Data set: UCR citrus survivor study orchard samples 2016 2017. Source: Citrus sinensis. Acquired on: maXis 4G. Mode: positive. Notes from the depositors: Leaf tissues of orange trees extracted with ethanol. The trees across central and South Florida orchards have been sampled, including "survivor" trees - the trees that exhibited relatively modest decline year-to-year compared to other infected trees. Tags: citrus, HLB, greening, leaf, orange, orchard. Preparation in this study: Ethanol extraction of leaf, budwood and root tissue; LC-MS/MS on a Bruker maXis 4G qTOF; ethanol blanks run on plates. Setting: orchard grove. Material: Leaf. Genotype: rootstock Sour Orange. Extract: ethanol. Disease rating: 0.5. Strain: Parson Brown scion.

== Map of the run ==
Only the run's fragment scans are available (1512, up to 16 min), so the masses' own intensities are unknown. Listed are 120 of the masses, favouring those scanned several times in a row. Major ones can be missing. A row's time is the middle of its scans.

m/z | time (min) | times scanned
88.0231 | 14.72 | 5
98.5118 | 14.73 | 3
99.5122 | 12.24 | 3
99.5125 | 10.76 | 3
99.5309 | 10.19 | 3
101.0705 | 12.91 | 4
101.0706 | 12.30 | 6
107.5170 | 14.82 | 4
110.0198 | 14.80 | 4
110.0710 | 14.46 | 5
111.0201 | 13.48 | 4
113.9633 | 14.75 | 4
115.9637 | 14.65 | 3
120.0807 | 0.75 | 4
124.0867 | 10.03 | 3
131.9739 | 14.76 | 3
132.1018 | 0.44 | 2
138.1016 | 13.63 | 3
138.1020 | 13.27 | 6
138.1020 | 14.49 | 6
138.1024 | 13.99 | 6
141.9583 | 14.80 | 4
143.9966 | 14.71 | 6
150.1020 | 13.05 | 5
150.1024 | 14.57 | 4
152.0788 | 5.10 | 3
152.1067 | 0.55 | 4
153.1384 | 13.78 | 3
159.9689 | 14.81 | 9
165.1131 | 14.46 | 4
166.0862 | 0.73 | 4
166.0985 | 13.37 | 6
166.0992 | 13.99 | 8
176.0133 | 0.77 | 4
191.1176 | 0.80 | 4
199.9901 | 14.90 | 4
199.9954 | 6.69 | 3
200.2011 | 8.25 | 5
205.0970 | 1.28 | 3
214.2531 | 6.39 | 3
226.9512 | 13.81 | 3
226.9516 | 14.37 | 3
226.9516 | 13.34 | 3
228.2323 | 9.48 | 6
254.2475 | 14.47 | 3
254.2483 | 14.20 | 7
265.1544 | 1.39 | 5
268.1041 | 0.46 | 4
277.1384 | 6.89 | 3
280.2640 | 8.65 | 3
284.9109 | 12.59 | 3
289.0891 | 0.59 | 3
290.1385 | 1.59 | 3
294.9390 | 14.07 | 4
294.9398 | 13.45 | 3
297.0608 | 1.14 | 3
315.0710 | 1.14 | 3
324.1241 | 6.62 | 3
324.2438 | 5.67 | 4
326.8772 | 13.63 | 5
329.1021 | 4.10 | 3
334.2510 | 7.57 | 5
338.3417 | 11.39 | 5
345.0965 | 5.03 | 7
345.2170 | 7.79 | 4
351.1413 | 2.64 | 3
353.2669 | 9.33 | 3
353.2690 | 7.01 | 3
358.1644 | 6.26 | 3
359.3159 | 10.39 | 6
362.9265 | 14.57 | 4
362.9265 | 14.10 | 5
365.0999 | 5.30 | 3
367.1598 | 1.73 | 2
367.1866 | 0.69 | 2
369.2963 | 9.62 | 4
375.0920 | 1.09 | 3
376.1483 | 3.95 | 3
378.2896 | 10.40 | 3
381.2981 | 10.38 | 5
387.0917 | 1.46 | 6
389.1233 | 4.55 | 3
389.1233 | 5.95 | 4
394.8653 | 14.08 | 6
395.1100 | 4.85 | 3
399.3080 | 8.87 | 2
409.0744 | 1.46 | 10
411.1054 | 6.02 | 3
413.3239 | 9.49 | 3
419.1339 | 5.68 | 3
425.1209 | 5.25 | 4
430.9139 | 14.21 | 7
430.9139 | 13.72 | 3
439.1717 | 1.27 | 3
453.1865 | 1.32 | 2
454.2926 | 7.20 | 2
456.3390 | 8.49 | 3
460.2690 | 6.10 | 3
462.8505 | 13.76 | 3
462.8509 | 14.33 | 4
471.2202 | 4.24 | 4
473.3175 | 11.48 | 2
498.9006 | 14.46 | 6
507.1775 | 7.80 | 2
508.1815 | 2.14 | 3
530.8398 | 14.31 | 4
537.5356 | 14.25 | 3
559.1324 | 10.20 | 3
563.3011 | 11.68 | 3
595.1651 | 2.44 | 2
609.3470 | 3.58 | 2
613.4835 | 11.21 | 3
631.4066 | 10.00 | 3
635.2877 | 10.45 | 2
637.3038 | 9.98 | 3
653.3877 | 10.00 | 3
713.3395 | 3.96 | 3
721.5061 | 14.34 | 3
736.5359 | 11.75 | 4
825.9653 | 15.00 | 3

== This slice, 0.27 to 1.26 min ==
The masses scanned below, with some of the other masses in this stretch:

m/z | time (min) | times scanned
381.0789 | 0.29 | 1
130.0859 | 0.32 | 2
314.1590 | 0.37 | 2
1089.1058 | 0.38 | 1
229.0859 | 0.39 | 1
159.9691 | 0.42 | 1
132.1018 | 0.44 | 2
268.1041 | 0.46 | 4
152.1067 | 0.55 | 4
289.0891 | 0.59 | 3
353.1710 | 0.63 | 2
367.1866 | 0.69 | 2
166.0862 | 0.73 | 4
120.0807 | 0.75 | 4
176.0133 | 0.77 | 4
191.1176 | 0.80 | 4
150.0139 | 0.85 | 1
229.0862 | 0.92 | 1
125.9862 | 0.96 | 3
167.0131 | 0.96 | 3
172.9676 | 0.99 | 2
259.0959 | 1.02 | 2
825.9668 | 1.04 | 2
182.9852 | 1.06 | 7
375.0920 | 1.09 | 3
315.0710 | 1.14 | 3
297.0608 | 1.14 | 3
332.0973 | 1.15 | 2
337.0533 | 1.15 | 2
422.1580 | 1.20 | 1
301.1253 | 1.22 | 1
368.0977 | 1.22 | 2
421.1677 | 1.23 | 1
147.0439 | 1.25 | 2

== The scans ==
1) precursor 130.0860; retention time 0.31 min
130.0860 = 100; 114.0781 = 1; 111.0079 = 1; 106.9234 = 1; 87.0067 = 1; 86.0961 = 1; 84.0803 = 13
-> The ion is C6H12NO2+.

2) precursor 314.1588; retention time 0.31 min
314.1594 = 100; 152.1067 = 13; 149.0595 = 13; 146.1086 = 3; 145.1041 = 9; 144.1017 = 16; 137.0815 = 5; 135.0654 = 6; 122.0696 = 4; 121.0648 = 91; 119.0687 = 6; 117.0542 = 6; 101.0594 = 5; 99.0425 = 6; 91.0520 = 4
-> Ion C15H24NO6+, likely [M+H]+ of C15H23NO6; structure open.
Chance of each structure for C15H23NO6 [M+H]+:
  CNCCc1ccc(OC2OC(CO)C(O)C(O)C2O)cc1 (in silico): 0.19
  something else: 0.81

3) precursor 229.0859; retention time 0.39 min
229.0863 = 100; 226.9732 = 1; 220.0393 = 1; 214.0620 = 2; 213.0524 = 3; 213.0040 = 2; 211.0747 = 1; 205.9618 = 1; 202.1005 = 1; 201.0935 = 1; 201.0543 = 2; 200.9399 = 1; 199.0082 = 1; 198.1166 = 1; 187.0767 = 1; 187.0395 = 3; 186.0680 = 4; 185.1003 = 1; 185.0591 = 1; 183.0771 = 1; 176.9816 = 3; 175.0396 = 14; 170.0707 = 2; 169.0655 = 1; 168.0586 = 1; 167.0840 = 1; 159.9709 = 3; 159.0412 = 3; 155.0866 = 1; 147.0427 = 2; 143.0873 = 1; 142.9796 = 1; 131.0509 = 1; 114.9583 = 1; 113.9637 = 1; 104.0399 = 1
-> The ion is C14H13O3+.
Chance of each structure for C14H12O3 [M+H]+:
  angenomalin, C=C(C)C1Cc2c(ccc3ccc(=O)oc23)O1: 0.06
  2-prop-1-en-2-yl-2,3-dihydrofuro[2,3-g]chromen-6-one, C=C(C)C1Cc2cc3oc(=O)ccc3cc2O1: 0.05
  something else: 0.89

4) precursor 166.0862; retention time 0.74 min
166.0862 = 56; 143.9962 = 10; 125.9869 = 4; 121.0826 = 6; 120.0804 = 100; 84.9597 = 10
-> Best structure, with high confidence: Phenylalanine, NC(Cc1ccccc1)C(=O)O (C9H11NO2, [M+H]+). Class: Carboxylic acids and derivatives. This scan alone may not settle the call.
Chance of each structure for C9H11NO2 [M+H]+:
  Phenylalanine, NC(Cc1ccccc1)C(=O)O: 0.92
  something else: 0.08

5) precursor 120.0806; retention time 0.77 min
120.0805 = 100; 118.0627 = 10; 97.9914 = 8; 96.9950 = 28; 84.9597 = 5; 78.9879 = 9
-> Ion formula probably C8H10N+.

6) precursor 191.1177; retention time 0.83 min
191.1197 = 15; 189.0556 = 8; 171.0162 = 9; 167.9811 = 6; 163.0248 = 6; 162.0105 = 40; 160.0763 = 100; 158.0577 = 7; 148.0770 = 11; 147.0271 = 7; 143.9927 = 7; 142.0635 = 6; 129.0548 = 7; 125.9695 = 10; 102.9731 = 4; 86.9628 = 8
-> Ion C11H15N2O+, likely [M+H]+ of C11H14N2O; structure open.
Chance of each structure for C11H14N2O [M+H]+:
  alline, CN1CCC2(O)c3ccccc3NC12: 0.38
  N-Methylserotonin, CNCCc1c[nH]c2ccc(O)cc12: 0.11
  something else: 0.51

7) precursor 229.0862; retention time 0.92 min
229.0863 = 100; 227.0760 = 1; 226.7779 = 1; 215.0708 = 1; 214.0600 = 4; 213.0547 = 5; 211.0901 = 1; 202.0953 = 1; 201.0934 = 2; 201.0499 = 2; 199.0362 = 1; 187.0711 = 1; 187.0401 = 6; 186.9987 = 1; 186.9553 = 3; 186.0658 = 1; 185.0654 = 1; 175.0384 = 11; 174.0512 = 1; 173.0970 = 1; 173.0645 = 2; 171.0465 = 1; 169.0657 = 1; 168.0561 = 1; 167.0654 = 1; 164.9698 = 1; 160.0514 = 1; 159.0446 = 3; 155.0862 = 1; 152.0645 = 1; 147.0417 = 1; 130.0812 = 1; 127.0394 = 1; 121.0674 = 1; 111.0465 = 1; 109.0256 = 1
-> The ion is C14H13O3+. Class: Coumarins and derivatives.

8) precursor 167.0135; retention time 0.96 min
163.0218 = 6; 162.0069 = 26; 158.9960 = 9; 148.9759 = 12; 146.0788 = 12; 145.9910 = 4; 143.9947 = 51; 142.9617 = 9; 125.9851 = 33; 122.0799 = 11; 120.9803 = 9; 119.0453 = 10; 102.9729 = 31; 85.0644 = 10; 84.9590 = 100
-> Reads as manganese adduct ion (MnC6H10NO+).

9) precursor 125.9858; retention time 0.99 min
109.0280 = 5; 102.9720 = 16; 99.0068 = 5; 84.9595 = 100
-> Reads as calcium adduct ion (CaC3H4NO2+).

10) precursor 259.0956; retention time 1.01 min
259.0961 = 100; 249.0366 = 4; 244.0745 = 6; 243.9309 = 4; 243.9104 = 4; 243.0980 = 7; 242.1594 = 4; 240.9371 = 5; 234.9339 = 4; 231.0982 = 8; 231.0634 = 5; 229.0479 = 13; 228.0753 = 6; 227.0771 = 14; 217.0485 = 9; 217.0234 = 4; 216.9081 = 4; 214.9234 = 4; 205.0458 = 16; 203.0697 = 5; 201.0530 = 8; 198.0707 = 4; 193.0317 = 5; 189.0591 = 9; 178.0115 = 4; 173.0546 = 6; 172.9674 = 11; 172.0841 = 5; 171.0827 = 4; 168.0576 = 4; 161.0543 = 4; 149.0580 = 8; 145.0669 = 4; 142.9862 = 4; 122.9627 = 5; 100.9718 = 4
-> Ion formula probably C15H15O4+.

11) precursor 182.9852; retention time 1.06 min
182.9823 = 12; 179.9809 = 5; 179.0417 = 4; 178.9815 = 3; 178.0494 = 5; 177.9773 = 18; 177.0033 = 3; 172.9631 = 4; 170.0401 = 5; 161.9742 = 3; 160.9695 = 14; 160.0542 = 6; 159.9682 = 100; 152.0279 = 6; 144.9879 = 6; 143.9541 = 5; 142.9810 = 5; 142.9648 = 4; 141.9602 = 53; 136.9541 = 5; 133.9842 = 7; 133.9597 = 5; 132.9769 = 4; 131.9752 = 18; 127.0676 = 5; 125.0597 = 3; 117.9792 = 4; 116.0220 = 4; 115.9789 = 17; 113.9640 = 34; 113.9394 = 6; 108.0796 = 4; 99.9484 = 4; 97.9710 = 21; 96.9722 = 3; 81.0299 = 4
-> Likely inorganic or metal-containing ion.

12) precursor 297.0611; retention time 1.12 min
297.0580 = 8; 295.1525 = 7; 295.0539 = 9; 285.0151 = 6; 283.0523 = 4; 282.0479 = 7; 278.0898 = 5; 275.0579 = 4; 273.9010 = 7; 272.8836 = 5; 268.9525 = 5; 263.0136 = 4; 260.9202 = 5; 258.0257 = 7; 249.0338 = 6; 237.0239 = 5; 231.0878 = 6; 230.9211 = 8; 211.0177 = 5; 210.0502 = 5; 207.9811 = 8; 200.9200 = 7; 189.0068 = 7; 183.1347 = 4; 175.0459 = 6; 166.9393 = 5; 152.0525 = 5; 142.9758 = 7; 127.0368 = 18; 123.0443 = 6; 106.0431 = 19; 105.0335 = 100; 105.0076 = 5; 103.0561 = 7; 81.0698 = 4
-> Ion formula probably C13H13O8+. This scan alone may not settle the call.

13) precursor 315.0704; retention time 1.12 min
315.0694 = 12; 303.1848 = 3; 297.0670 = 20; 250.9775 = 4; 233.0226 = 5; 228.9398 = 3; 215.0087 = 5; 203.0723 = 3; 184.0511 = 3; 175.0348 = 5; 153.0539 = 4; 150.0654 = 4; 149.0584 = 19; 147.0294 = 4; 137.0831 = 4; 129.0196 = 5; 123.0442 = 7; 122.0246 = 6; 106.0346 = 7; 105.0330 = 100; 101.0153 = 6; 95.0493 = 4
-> Ion formula probably C14H11N4O5+. This scan alone may not settle the call.

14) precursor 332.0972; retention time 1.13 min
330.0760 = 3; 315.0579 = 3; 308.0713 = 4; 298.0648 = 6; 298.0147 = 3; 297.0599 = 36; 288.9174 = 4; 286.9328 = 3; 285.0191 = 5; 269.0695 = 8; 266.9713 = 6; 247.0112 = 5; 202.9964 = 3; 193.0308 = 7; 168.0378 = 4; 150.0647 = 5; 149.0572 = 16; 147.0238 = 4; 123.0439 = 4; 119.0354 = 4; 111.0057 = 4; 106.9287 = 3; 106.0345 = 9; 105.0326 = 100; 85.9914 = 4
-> Tentatively 2-benzoyloxy-3,4,5-trihydroxyhexanedioic acid, O=C(OC(C(=O)O)C(O)C(O)C(O)C(=O)O)c1ccccc1 (C13H14O9, [M+NH4]+). This scan alone may not settle the call.
Chance of each structure for C13H14O9 [M+NH4]+:
  2-benzoyloxy-3,4,5-trihydroxyhexanedioic acid, O=C(OC(C(=O)O)C(O)C(O)C(O)C(=O)O)c1ccccc1: 0.52
  something else: 0.48

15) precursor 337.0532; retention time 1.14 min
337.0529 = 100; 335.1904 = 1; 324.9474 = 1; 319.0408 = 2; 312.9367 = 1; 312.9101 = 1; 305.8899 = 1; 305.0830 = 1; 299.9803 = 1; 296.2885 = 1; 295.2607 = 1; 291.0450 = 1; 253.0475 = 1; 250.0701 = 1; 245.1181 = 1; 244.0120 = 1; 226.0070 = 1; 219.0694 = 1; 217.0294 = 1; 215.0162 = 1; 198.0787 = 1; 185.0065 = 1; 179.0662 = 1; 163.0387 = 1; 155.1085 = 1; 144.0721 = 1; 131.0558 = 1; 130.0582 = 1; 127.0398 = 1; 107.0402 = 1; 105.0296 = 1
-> Comes out with scan 14, and the two masses fit one molecule, C13H14O9, as [M+NH4]+ there and [M+Na]+ here. The ion is then C13H14NaO9+.

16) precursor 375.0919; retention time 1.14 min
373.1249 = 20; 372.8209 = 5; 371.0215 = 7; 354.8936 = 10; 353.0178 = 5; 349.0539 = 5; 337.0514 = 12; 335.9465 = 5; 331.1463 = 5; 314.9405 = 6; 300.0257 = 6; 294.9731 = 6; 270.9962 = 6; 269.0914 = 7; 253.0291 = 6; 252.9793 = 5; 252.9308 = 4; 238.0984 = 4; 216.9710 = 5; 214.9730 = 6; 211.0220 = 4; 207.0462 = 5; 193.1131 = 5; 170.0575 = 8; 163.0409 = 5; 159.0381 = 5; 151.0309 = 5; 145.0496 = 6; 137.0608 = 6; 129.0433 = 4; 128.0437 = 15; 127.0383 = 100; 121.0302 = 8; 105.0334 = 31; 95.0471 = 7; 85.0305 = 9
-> Ion C15H19O11+, likely [M+H]+ of C15H18O11; structure open. This scan alone may not settle the call.

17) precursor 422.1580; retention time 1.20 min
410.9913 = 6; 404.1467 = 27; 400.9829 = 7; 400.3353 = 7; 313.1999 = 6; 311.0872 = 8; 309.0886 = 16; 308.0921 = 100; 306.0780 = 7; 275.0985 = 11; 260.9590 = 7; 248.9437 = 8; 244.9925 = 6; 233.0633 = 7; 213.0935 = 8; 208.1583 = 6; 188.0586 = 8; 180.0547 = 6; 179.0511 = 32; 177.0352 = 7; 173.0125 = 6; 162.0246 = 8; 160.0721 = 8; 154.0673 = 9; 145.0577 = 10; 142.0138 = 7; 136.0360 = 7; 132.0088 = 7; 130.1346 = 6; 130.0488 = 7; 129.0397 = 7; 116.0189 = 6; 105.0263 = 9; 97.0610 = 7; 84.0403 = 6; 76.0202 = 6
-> Ion formula probably C16H28N3O8S+. This scan alone may not settle the call.

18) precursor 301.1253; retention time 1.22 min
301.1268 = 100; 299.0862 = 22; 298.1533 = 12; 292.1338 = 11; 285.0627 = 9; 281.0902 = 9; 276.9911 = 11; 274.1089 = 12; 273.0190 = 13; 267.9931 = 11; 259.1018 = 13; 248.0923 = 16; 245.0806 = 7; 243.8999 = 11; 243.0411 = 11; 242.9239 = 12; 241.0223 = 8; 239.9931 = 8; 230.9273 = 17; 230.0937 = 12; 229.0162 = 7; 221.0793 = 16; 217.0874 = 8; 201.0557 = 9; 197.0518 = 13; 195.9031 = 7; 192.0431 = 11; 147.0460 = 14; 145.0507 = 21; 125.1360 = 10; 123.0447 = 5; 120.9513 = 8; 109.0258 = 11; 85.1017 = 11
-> Ion formula probably C14H21O7+. This scan alone may not settle the call. Much of the strong signal is not assigned to this ion.

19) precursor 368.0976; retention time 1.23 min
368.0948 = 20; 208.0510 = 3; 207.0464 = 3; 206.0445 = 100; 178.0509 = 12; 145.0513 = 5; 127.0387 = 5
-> Ion C16H18NO9+, likely [M+H]+ of C16H17NO9; structure open.
Chance of each structure for C16H17NO9 [M+H]+:
  Xanthurenate-8-O-glucoside, O=C(O)c1cc(O)c2cccc(OC3OC(CO)C(O)C(O)C3O)c2n1: 0.14
  something else: 0.86

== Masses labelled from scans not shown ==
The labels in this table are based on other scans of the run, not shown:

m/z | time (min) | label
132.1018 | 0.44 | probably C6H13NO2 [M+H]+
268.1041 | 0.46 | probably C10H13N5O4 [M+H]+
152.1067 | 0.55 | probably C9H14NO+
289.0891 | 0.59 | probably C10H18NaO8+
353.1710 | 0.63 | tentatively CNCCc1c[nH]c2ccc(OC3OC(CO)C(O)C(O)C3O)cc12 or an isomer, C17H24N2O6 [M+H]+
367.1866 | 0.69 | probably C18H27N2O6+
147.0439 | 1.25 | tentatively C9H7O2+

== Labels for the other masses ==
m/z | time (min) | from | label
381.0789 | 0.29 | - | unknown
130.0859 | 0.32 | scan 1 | C6H12NO2+
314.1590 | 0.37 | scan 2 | probably C15H23NO6 [M+H]+
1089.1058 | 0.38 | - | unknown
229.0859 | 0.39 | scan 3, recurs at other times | C14H13O3+ (perhaps background, or a peak's tail)
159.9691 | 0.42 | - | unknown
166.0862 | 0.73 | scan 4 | likely Phenylalanine, C9H11NO2 [M+H]+
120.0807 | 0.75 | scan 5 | tentatively C8H10N+
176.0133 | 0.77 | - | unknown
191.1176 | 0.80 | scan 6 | probably C11H14N2O [M+H]+
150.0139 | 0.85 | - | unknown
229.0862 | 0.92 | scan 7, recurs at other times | C14H13O3+ (perhaps background, or a peak's tail)
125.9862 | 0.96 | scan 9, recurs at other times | probably a calcium adduct ion (perhaps background, or a peak's tail)
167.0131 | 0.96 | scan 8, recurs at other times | probably a manganese adduct ion (perhaps background, or a peak's tail)
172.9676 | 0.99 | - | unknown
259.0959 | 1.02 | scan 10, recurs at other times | tentatively C15H15O4+ (perhaps background, or a peak's tail)
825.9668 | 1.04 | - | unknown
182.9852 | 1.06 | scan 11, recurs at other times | probably an inorganic or metal-containing ion (perhaps background, or a peak's tail)
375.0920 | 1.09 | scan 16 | probably C15H18O11 [M+H]+
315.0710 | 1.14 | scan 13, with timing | tentatively C14H11N4O5+, though it may just be [M+H]+ of the molecule that gives 332.0973 (C13H14O9)
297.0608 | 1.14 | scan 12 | tentatively C13H13O8+
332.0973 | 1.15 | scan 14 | tentatively 2-benzoyloxy-3,4,5-trihydroxyhexanedioic acid, C13H14O9 [M+NH4]+
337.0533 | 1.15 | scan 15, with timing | probably [M+Na]+ of the molecule that gives 332.0973 (C13H14O9)
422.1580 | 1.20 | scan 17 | tentatively C16H28N3O8S+
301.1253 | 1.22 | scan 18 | tentatively C14H21O7+ (the spectrum may be mixed)
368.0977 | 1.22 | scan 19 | probably C16H17NO9 [M+H]+
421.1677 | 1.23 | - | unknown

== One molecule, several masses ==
- At 1.15 min, 2 masses probably come from one molecule, tentatively 2-benzoyloxy-3,4,5-trihydroxyhexanedioic acid (C13H14O9): 332.0973 [M+NH4]+ and 337.0533 [M+Na]+.